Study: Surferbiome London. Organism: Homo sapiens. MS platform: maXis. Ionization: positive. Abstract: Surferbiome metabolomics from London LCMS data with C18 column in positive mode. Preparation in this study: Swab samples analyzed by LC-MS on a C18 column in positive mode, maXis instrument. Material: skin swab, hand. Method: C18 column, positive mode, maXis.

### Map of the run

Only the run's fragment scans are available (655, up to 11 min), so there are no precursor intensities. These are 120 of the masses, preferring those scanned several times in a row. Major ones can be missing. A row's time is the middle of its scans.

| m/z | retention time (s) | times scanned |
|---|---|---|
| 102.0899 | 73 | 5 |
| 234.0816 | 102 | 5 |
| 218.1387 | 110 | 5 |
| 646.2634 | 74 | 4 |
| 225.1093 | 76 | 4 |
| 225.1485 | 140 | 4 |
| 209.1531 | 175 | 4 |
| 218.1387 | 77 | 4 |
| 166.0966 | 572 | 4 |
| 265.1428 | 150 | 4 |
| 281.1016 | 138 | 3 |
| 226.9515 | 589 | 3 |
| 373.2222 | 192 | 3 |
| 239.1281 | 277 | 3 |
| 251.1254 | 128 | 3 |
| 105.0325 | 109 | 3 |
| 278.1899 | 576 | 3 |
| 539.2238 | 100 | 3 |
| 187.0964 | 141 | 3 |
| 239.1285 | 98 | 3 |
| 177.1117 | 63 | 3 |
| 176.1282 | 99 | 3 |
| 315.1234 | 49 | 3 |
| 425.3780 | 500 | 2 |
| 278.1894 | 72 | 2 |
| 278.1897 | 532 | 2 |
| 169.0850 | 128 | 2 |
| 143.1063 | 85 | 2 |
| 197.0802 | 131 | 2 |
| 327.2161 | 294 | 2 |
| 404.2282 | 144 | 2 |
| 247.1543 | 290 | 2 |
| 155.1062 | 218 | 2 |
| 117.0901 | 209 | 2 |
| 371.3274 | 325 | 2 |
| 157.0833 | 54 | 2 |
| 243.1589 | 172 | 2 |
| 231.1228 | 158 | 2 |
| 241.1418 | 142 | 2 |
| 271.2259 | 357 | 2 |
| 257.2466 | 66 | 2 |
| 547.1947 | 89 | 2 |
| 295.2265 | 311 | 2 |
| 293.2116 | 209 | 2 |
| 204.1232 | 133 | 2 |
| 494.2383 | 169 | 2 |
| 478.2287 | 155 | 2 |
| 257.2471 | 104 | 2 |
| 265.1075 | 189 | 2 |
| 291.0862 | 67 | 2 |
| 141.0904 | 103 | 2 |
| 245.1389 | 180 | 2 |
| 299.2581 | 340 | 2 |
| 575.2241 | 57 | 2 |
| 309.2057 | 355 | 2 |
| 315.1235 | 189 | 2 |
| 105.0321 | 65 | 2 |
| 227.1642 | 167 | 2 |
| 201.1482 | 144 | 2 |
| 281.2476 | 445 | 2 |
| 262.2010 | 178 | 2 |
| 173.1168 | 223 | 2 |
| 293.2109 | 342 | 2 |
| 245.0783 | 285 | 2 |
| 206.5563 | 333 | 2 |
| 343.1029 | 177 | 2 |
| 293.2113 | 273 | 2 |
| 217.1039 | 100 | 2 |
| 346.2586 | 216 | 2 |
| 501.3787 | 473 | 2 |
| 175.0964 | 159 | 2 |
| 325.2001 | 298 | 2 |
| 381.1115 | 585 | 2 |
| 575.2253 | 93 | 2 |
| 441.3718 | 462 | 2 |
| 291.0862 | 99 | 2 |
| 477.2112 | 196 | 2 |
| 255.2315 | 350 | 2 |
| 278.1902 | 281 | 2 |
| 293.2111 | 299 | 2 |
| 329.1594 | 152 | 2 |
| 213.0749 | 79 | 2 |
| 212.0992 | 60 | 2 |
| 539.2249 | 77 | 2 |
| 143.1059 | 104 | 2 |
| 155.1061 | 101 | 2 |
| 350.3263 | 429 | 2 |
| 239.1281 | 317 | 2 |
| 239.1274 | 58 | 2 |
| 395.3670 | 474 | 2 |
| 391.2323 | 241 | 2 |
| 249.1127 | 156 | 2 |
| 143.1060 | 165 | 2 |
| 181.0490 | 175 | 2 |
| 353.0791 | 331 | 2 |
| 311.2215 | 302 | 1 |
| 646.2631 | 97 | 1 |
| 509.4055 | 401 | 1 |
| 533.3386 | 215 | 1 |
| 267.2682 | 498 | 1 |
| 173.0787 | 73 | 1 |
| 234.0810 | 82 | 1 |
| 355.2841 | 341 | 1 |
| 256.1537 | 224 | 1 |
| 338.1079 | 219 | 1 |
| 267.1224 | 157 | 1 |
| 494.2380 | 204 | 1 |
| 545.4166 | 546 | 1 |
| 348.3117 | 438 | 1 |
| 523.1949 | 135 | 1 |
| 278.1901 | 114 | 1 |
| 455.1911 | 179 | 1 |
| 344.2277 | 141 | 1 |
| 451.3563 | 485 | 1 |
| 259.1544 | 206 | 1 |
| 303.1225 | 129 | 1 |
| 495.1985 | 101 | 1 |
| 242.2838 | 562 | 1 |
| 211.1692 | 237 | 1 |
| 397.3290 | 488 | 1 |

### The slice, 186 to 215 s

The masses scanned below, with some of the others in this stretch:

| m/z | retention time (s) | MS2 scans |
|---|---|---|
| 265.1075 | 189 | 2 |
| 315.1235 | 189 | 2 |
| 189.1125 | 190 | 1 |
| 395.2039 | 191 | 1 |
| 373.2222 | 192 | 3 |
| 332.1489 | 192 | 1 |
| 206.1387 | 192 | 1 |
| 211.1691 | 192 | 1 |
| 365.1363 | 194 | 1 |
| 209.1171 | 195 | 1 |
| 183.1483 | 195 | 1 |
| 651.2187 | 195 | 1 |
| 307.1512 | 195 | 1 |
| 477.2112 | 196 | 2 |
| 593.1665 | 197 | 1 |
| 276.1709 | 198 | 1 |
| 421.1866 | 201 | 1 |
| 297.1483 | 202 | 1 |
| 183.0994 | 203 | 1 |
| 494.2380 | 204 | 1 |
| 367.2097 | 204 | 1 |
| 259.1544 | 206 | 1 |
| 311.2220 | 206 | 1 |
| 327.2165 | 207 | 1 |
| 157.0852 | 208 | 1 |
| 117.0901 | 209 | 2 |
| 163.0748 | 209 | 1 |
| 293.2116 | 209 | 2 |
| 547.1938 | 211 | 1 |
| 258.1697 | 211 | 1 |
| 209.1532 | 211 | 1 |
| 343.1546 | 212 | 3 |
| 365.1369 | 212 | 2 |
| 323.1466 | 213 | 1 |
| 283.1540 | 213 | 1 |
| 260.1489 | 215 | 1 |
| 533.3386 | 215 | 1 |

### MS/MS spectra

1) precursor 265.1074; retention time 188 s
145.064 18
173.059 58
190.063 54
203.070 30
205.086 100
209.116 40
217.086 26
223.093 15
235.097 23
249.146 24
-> Composition C14H17O5+; not identified further. This scan alone may not settle the call.
Peak formulas, by exact mass:
145.064: C10H9O+ loss of C4H8O4
173.059: C11H9O2+ loss of C3H8O3
203.070: C12H11O3+ loss of C2H6O2
205.086: C12H13O3+ loss of C2H4O2
209.116: C12H17O3+ loss of C2O2
217.086: C13H13O3+ loss of CH4O2

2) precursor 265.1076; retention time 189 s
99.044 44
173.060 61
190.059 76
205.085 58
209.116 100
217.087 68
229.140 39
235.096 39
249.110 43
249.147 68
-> Best ion formula, uncertain: C14H17O5+.

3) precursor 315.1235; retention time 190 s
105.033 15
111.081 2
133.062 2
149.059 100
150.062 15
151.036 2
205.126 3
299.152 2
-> Likely Diethylene glycol dibenzoate, O=C(OCCOCCOC(=O)c1ccccc1)c1ccccc1 (C18H18O5, [M+H]+). Class: Benzene and substituted derivatives. This scan alone may not settle the call.
Structure candidates for C18H18O5 [M+H]+, most likely first:
0.84 Diethylene glycol dibenzoate, O=C(OCCOCCOC(=O)c1ccccc1)c1ccccc1
0.16 something else
Peak formulas, by exact mass:
105.033: C7H5O+ benzoyl
149.059: C9H9O2+ loss of C9H10O3

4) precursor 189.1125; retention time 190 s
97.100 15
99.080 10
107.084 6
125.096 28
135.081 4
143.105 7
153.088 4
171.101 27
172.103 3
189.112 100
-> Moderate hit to Azelaic acid, C(CCCC(=O)O)CCCC(=O)O; C9H16O4 as [M+H]+. The formula is firmer than the structure.
Peak formulas, by exact mass:
97.100: C7H13+ loss of C2H4O4
107.084: C8H11+
125.096: C8H13O+ loss of CH2O2 + H2O
135.081: C9H11O+ loss of 3 H2O
171.101: C9H15O3+ loss of H2O
189.112: C9H17O4+ precursor

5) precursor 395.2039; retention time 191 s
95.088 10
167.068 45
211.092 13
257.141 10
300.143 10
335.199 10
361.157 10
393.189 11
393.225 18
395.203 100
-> Composition C19H32NaO7+; not identified further. Another ion of the same compound would help confirm this.

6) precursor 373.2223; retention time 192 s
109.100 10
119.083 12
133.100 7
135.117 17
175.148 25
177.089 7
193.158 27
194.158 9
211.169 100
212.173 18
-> Ion C19H33O7+, likely [M+H]+ of C19H32O7; structure open. This scan alone may not settle the call.
Peak formulas, by exact mass:
109.100: C8H13+
135.117: C10H15+
175.148: C13H19+ loss of C6H14O7
177.089: C11H13O2+
193.158: C13H21O+ loss of C6H12O6
211.169: C13H23O2+ loss of C6H10O5

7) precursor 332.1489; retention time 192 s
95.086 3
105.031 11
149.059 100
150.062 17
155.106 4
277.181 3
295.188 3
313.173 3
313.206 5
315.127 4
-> Comes out with scan 3, and together they fit one molecule, C18H18O5, as [M+H]+ there and [M+NH4]+ here. That would make the ion C18H22NO5+.
Peak formulas, by exact mass:
149.059: C9H9O2+ loss of C9H13NO3

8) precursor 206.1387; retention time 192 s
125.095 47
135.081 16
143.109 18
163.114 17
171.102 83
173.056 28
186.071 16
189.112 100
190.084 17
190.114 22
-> Elutes with scan 4, and together they fit one molecule, C9H16O4, as [M+H]+ there and [M+NH4]+ here. The ion is then C9H20NO4+.

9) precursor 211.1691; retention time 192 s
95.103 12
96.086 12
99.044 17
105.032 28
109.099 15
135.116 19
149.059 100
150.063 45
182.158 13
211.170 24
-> Best ion formula, uncertain: C13H23O2+.

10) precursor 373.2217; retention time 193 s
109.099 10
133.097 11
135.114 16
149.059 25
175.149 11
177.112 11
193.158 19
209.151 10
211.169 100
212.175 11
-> Ion C19H33O7+, likely [M+H]+ of C19H32O7; structure open.
Peak formulas, by exact mass:
149.059: C9H9O2+
177.112: C8H17O4+ loss of C11H16O3
193.158: C13H21O+ loss of C6H12O6
211.169: C13H23O2+ loss of C6H10O5

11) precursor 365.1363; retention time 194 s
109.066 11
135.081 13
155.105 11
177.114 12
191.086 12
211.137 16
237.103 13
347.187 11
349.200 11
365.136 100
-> Composition C20H22NaO5+; not identified further. Another ion of the same compound would help confirm this.

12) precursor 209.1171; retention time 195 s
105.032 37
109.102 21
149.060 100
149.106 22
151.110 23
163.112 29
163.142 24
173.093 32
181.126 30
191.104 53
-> Composition C12H17O3+; not identified further.

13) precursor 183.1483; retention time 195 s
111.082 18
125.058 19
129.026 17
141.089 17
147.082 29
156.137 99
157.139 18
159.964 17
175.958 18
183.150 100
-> Composition C10H19N2O+; not identified further. This scan alone may not settle the call. Some main peaks are unassigned, so the spectrum may be mixed.

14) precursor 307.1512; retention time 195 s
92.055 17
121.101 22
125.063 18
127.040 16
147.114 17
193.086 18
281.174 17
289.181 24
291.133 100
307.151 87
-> Best ion formula, uncertain: C15H24NaO5+. Another ion of the same compound would help confirm this. Some main peaks are unassigned, so the spectrum may be mixed.

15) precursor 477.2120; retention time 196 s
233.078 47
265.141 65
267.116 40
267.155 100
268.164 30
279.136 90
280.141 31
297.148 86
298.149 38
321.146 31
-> Best ion formula, uncertain: C25H33O9+. Another ion of the same compound would help confirm this. Some main peaks are unassigned, so the spectrum may be mixed.

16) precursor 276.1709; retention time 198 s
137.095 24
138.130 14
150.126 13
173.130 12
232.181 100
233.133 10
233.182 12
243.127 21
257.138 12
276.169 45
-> Best ion formula, uncertain: C15H22N3O2+.
Peak formulas, by exact mass:
137.095: C9H13O+ loss of C6H9N3O
150.126: C10H16N+ loss of C5H6N2O2
232.181: C14H22N3+ loss of CO2
276.169: C15H22N3O2+ precursor

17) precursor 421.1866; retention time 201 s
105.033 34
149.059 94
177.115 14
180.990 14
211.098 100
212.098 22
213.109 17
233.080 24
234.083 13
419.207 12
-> Composition C22H29O8+; not identified further. Another ion of the same compound would help confirm this.

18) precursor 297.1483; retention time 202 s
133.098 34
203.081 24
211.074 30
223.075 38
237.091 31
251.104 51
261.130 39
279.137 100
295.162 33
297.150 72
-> Neutral losses: H2O to 279.137.

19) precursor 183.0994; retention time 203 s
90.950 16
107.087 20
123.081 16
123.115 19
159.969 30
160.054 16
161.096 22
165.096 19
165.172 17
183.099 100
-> Best ion formula, uncertain: C6H11N6O+. This scan alone may not settle the call. Some main peaks are unassigned, so the spectrum may be mixed.

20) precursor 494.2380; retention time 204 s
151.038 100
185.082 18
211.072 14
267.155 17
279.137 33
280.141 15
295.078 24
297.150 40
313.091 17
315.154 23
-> Best ion formula, uncertain: C25H36NO9+. This scan alone may not settle the call.
Peak formulas, by exact mass:
151.038: C8H7O3+
185.082: C12H11NO+•
297.150: C22H19N+•
313.091: C14H17O8+ loss of C11H19NO

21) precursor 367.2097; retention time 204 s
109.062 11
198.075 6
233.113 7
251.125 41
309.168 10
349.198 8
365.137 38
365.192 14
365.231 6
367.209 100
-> Best ion formula, uncertain: C18H32NaO6+.

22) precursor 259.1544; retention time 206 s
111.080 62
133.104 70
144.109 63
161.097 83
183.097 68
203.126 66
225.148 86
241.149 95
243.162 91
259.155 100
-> Best ion formula, uncertain: C13H23O5+. This scan alone may not settle the call. Some main peaks are unassigned, so the spectrum may be mixed.

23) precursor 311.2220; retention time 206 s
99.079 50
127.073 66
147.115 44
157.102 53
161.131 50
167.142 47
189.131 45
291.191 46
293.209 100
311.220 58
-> Ion C18H31O4+, likely [M+H]+ of C18H30O4; structure open. Some main peaks are unassigned, so the spectrum may be mixed.

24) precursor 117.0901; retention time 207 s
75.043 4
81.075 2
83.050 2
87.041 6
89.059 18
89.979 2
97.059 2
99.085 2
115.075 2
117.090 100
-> Neutral losses: C2H4 to 89.059, C3H6 to 75.043. Fragments with one fitting formula: 115.075 C6H11O2+, 89.059 C4H9O2+, 75.043 C3H7O2+. Often a marker: 89.059 (polyethylene glycol unit); isomers are possible.

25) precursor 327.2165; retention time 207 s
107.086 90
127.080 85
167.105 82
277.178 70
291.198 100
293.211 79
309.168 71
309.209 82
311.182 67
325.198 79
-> Best ion formula, uncertain: C18H31O5+. Some main peaks are unassigned, so the spectrum may be mixed.

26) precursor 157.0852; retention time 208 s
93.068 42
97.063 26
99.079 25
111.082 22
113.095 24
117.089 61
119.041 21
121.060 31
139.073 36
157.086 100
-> Best ion formula, uncertain: C8H13O3+. This scan alone may not settle the call.

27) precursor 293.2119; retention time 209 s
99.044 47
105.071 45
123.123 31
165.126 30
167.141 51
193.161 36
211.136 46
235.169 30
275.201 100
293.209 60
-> Composition C18H29O3+; not identified further. Some main peaks are unassigned, so the spectrum may be mixed.

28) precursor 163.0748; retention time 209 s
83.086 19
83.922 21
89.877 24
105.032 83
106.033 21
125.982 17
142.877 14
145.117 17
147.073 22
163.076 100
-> Composition C10H11O2+; not identified further. This scan alone may not settle the call. Some main peaks are unassigned, so the spectrum may be mixed.

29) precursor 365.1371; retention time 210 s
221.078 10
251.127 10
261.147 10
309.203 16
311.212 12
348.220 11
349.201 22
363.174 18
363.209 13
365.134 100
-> Composition C20H22NaO5+; not identified further. Another ion of the same compound would help confirm this.

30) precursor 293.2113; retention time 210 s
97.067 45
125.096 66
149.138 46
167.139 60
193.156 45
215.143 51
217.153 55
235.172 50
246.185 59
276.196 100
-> Best ion formula, uncertain: C18H29O3+. Some main peaks are unassigned, so the spectrum may be mixed.

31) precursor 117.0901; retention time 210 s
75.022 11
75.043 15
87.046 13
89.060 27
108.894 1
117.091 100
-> Neutral losses: C3H6 to 75.043. Fragments with one fitting formula: 89.060 C4H9O2+, 75.043 C3H7O2+. Often a marker: 89.060 (polyethylene glycol unit); isomers are possible.

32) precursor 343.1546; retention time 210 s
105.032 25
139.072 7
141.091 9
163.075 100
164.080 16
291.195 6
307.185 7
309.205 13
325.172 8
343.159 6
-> Likely Di(propylene glycol) dibenzoate, CC(COCC(C)OC(=O)c1ccccc1)OC(=O)c1ccccc1 or a close isomer (C20H22O5, [M+H]+).
Structure candidates for C20H22O5 [M+H]+, most likely first:
0.43 Di(propylene glycol) dibenzoate, CC(COCC(C)OC(=O)c1ccccc1)OC(=O)c1ccccc1
0.05 2-(2-benzoyloxypropoxy)propyl benzoate, CC(COC(=O)c1ccccc1)OCC(C)OC(=O)c1ccccc1
0.05 3-(3-benzoyloxypropoxy)propyl benzoate, O=C(OCCCOCCCOC(=O)c1ccccc1)c1ccccc1
0.47 something else
Peak formulas, by exact mass:
105.032: C7H5O+
141.091: C8H13O2+
163.075: C10H11O2+ loss of C10H12O3

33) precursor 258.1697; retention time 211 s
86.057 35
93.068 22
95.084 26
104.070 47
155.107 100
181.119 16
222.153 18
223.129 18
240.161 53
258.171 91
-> Fragments with one fitting formula: 155.107 C9H15O2+, 104.070 C4H10NO2+.

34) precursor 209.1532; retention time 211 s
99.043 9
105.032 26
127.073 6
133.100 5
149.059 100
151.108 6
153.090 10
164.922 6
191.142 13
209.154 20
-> Composition C13H21O2+; not identified further. This scan alone may not settle the call. Some main peaks are unassigned, so the spectrum may be mixed.

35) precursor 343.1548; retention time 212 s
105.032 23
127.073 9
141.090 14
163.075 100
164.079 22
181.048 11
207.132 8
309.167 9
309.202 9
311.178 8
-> Likely Di(propylene glycol) dibenzoate, CC(COCC(C)OC(=O)c1ccccc1)OC(=O)c1ccccc1 or a close isomer (C20H22O5, [M+H]+).
Structure candidates for C20H22O5 [M+H]+, most likely first:
0.43 Di(propylene glycol) dibenzoate, CC(COCC(C)OC(=O)c1ccccc1)OC(=O)c1ccccc1
0.06 2-(2-benzoyloxypropoxy)propyl benzoate, CC(COC(=O)c1ccccc1)OCC(C)OC(=O)c1ccccc1
0.51 something else
Peak formulas, by exact mass:
105.032: C7H5O+
141.090: C8H13O2+
163.075: C10H11O2+ loss of C10H12O3
181.048: C9H9O4+ loss of C11H14O

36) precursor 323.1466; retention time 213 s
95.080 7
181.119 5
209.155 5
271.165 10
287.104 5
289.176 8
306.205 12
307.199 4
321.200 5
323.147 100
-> Best ion formula, uncertain: C15H24NaO6+. Another ion of the same compound would help confirm this.

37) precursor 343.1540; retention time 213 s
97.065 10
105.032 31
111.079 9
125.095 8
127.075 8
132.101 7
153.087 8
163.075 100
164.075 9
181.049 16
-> Likely Di(propylene glycol) dibenzoate, CC(COCC(C)OC(=O)c1ccccc1)OC(=O)c1ccccc1 or a close isomer (C20H22O5, [M+H]+).
Structure candidates for C20H22O5 [M+H]+, most likely first:
0.43 Di(propylene glycol) dibenzoate, CC(COCC(C)OC(=O)c1ccccc1)OC(=O)c1ccccc1
0.06 2-(2-benzoyloxypropoxy)propyl benzoate, CC(COC(=O)c1ccccc1)OCC(C)OC(=O)c1ccccc1
0.05 3-(3-benzoyloxypropoxy)propyl benzoate, O=C(OCCCOCCCOC(=O)c1ccccc1)c1ccccc1
0.46 something else
Peak formulas, by exact mass:
97.065: C6H9O+
125.095: C8H13O+
127.075: C7H11O2+
163.075: C10H11O2+ loss of C10H12O3
181.049: C9H9O4+ loss of C11H14O

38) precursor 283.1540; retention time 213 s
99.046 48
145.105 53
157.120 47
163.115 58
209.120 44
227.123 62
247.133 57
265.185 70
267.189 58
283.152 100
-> Best ion formula, uncertain: C15H23O5+. Some main peaks are unassigned, so the spectrum may be mixed.

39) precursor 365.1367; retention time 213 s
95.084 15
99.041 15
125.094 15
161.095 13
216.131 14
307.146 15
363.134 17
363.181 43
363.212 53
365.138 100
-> Fragments with one fitting formula: 95.084 C7H11+.

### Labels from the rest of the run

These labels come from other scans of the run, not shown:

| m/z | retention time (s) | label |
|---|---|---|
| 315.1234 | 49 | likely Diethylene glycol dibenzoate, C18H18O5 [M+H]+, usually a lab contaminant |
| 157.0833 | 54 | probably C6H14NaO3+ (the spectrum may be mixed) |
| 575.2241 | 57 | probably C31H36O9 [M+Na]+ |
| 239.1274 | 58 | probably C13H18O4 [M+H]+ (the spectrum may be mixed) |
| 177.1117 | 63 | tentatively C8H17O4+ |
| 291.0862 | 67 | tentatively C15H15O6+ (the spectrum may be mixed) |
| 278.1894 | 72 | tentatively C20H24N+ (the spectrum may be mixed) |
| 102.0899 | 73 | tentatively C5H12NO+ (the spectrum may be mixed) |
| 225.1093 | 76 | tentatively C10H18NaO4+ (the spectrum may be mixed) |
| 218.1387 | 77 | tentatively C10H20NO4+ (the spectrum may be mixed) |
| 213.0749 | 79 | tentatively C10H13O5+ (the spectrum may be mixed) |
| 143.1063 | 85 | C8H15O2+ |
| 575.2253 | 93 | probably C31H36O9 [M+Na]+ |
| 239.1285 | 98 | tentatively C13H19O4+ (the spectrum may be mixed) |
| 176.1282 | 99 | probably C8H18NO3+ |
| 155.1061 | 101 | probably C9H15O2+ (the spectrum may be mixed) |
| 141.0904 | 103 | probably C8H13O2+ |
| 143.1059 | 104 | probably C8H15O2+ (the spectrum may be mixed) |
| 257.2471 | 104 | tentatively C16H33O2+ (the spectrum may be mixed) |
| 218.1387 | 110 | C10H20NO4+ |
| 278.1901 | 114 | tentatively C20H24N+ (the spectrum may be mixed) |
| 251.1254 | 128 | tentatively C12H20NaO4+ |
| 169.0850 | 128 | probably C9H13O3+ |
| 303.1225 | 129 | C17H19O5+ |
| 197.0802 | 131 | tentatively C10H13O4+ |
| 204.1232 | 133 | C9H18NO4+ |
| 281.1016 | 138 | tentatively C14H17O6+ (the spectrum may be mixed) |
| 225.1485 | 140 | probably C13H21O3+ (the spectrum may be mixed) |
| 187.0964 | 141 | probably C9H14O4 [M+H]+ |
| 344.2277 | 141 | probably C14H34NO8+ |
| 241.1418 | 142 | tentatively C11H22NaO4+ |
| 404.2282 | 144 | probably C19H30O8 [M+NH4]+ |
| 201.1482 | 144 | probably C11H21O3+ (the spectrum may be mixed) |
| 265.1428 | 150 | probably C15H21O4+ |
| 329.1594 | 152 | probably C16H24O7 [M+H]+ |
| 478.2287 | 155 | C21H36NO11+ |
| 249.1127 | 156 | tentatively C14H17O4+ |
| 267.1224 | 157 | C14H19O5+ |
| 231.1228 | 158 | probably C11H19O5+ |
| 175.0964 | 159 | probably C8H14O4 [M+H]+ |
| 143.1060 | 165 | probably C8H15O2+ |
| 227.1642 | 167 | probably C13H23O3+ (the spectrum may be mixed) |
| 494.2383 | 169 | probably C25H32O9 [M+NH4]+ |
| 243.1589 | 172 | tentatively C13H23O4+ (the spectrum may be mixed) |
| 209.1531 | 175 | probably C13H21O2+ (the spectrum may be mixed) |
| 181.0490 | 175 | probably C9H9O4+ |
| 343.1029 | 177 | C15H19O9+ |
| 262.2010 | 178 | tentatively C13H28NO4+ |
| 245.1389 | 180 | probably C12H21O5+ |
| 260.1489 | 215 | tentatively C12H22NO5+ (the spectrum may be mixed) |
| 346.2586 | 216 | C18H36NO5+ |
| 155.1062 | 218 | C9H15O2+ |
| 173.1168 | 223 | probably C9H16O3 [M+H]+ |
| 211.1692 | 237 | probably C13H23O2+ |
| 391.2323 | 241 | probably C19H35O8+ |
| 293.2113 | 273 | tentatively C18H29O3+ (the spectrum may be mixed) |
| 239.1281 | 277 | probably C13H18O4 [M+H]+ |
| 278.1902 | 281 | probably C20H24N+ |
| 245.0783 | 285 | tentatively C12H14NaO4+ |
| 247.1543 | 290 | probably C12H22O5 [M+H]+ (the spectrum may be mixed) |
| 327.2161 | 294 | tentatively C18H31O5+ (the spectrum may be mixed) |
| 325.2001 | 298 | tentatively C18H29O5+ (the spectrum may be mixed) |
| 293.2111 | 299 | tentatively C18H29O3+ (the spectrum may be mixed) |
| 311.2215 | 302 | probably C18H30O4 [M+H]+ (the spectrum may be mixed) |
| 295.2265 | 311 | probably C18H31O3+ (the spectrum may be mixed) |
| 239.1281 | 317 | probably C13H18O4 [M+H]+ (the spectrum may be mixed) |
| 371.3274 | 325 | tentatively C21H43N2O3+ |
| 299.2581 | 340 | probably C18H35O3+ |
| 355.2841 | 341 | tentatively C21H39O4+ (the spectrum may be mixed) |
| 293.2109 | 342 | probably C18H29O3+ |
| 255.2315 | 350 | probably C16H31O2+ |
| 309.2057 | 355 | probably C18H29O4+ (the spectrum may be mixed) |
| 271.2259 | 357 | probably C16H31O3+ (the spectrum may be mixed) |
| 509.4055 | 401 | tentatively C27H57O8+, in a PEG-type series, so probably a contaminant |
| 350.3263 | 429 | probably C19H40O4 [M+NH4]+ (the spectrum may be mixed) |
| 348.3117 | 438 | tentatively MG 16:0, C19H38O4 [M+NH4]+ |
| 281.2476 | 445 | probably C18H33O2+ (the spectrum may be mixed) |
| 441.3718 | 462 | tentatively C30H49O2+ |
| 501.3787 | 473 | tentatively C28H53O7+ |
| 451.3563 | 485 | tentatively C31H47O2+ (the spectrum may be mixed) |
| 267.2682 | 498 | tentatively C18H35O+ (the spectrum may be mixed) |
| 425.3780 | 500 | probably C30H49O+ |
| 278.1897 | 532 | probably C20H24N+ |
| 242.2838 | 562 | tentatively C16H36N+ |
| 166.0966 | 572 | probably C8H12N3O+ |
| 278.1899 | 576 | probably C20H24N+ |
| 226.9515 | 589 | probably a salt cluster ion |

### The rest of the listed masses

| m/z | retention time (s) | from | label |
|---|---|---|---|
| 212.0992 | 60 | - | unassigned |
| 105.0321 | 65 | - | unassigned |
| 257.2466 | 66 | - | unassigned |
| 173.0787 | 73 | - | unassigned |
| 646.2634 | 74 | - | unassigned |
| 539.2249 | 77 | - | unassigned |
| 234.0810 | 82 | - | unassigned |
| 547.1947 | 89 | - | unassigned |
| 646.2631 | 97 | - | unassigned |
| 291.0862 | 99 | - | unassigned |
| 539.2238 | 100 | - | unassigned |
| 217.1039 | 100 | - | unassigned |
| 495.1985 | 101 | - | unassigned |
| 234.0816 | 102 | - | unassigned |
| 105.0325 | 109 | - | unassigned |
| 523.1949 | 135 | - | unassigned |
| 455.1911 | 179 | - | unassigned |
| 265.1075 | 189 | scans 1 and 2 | probably C14H17O5+ |
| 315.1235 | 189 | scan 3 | likely Diethylene glycol dibenzoate, C18H18O5 [M+H]+, usually a lab contaminant |
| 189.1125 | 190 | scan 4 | tentatively Azelaic acid or an isomer, C9H16O4 [M+H]+ |
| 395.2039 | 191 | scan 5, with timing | probably [M+Na]+ of the molecule that gives 373.2222 (C19H32O7) |
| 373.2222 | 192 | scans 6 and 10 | probably C19H32O7 [M+H]+ |
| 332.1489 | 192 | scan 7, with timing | probably [M+NH4]+ of the molecule that gives 315.1235 (likely Diethylene glycol dibenzoate), usually a lab contaminant |
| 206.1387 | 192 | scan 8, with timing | probably [M+NH4]+ of the molecule that gives 189.1125 (tentatively Azelaic acid or an isomer) |
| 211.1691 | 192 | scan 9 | tentatively C13H23O2+ |
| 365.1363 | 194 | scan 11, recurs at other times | probably C20H22NaO5+ (perhaps background, or a peak's tail) |
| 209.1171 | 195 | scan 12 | probably C12H17O3+ |
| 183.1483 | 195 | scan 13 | probably C10H19N2O+ (the spectrum may be mixed) |
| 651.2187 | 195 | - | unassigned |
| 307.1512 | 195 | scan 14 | tentatively C15H24NaO5+ (the spectrum may be mixed) |
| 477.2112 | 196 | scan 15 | tentatively C25H33O9+ (the spectrum may be mixed) |
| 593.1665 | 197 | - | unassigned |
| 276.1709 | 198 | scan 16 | tentatively C15H22N3O2+ |
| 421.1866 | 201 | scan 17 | probably C22H29O8+ |
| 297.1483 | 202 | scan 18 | unassigned |
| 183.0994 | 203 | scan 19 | tentatively C6H11N6O+ (the spectrum may be mixed) |
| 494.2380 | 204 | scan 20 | tentatively C25H36NO9+ |
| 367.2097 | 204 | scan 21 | tentatively C18H32NaO6+ |
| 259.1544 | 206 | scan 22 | tentatively C13H23O5+ (the spectrum may be mixed) |
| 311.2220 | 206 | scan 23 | probably C18H30O4 [M+H]+ (the spectrum may be mixed) |
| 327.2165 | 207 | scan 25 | tentatively C18H31O5+ (the spectrum may be mixed) |
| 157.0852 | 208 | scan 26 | tentatively C8H13O3+ |
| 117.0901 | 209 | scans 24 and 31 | unassigned |
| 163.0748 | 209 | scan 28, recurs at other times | probably C10H11O2+ (the spectrum may be mixed) (perhaps background, or a peak's tail) |
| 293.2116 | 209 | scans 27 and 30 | probably C18H29O3+ (the spectrum may be mixed) |
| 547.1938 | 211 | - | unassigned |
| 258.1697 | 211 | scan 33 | unassigned |
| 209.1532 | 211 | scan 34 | probably C13H21O2+ (the spectrum may be mixed) |
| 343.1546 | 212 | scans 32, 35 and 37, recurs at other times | likely Di(propylene glycol) dibenzoate or an isomer, C20H22O5 [M+H]+, usually a lab contaminant (perhaps background, or a peak's tail) |
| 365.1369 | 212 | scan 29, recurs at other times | probably C20H22NaO5+ (perhaps background, or a peak's tail) |
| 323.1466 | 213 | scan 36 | tentatively C15H24NaO6+ |
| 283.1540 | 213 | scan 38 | tentatively C15H23O5+ (the spectrum may be mixed) |
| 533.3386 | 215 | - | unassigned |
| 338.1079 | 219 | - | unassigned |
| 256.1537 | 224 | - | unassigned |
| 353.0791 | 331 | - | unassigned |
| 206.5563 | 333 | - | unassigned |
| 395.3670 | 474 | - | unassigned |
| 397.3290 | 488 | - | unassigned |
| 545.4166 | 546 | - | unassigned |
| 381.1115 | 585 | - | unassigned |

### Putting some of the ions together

- At 189 s, 2 masses probably come from one molecule, likely Diethylene glycol dibenzoate (C18H18O5), usually a lab contaminant: 315.1235 [M+H]+ and 332.1489 [M+NH4]+.
- At 190 s, 2 masses probably come from one molecule, tentatively Azelaic acid or an isomer (C9H16O4): 189.1125 [M+H]+ and 206.1387 [M+NH4]+.
- At 192 s, 2 masses probably come from one molecule, C19H32O7: 373.2222 [M+H]+ and 395.2039 [M+Na]+.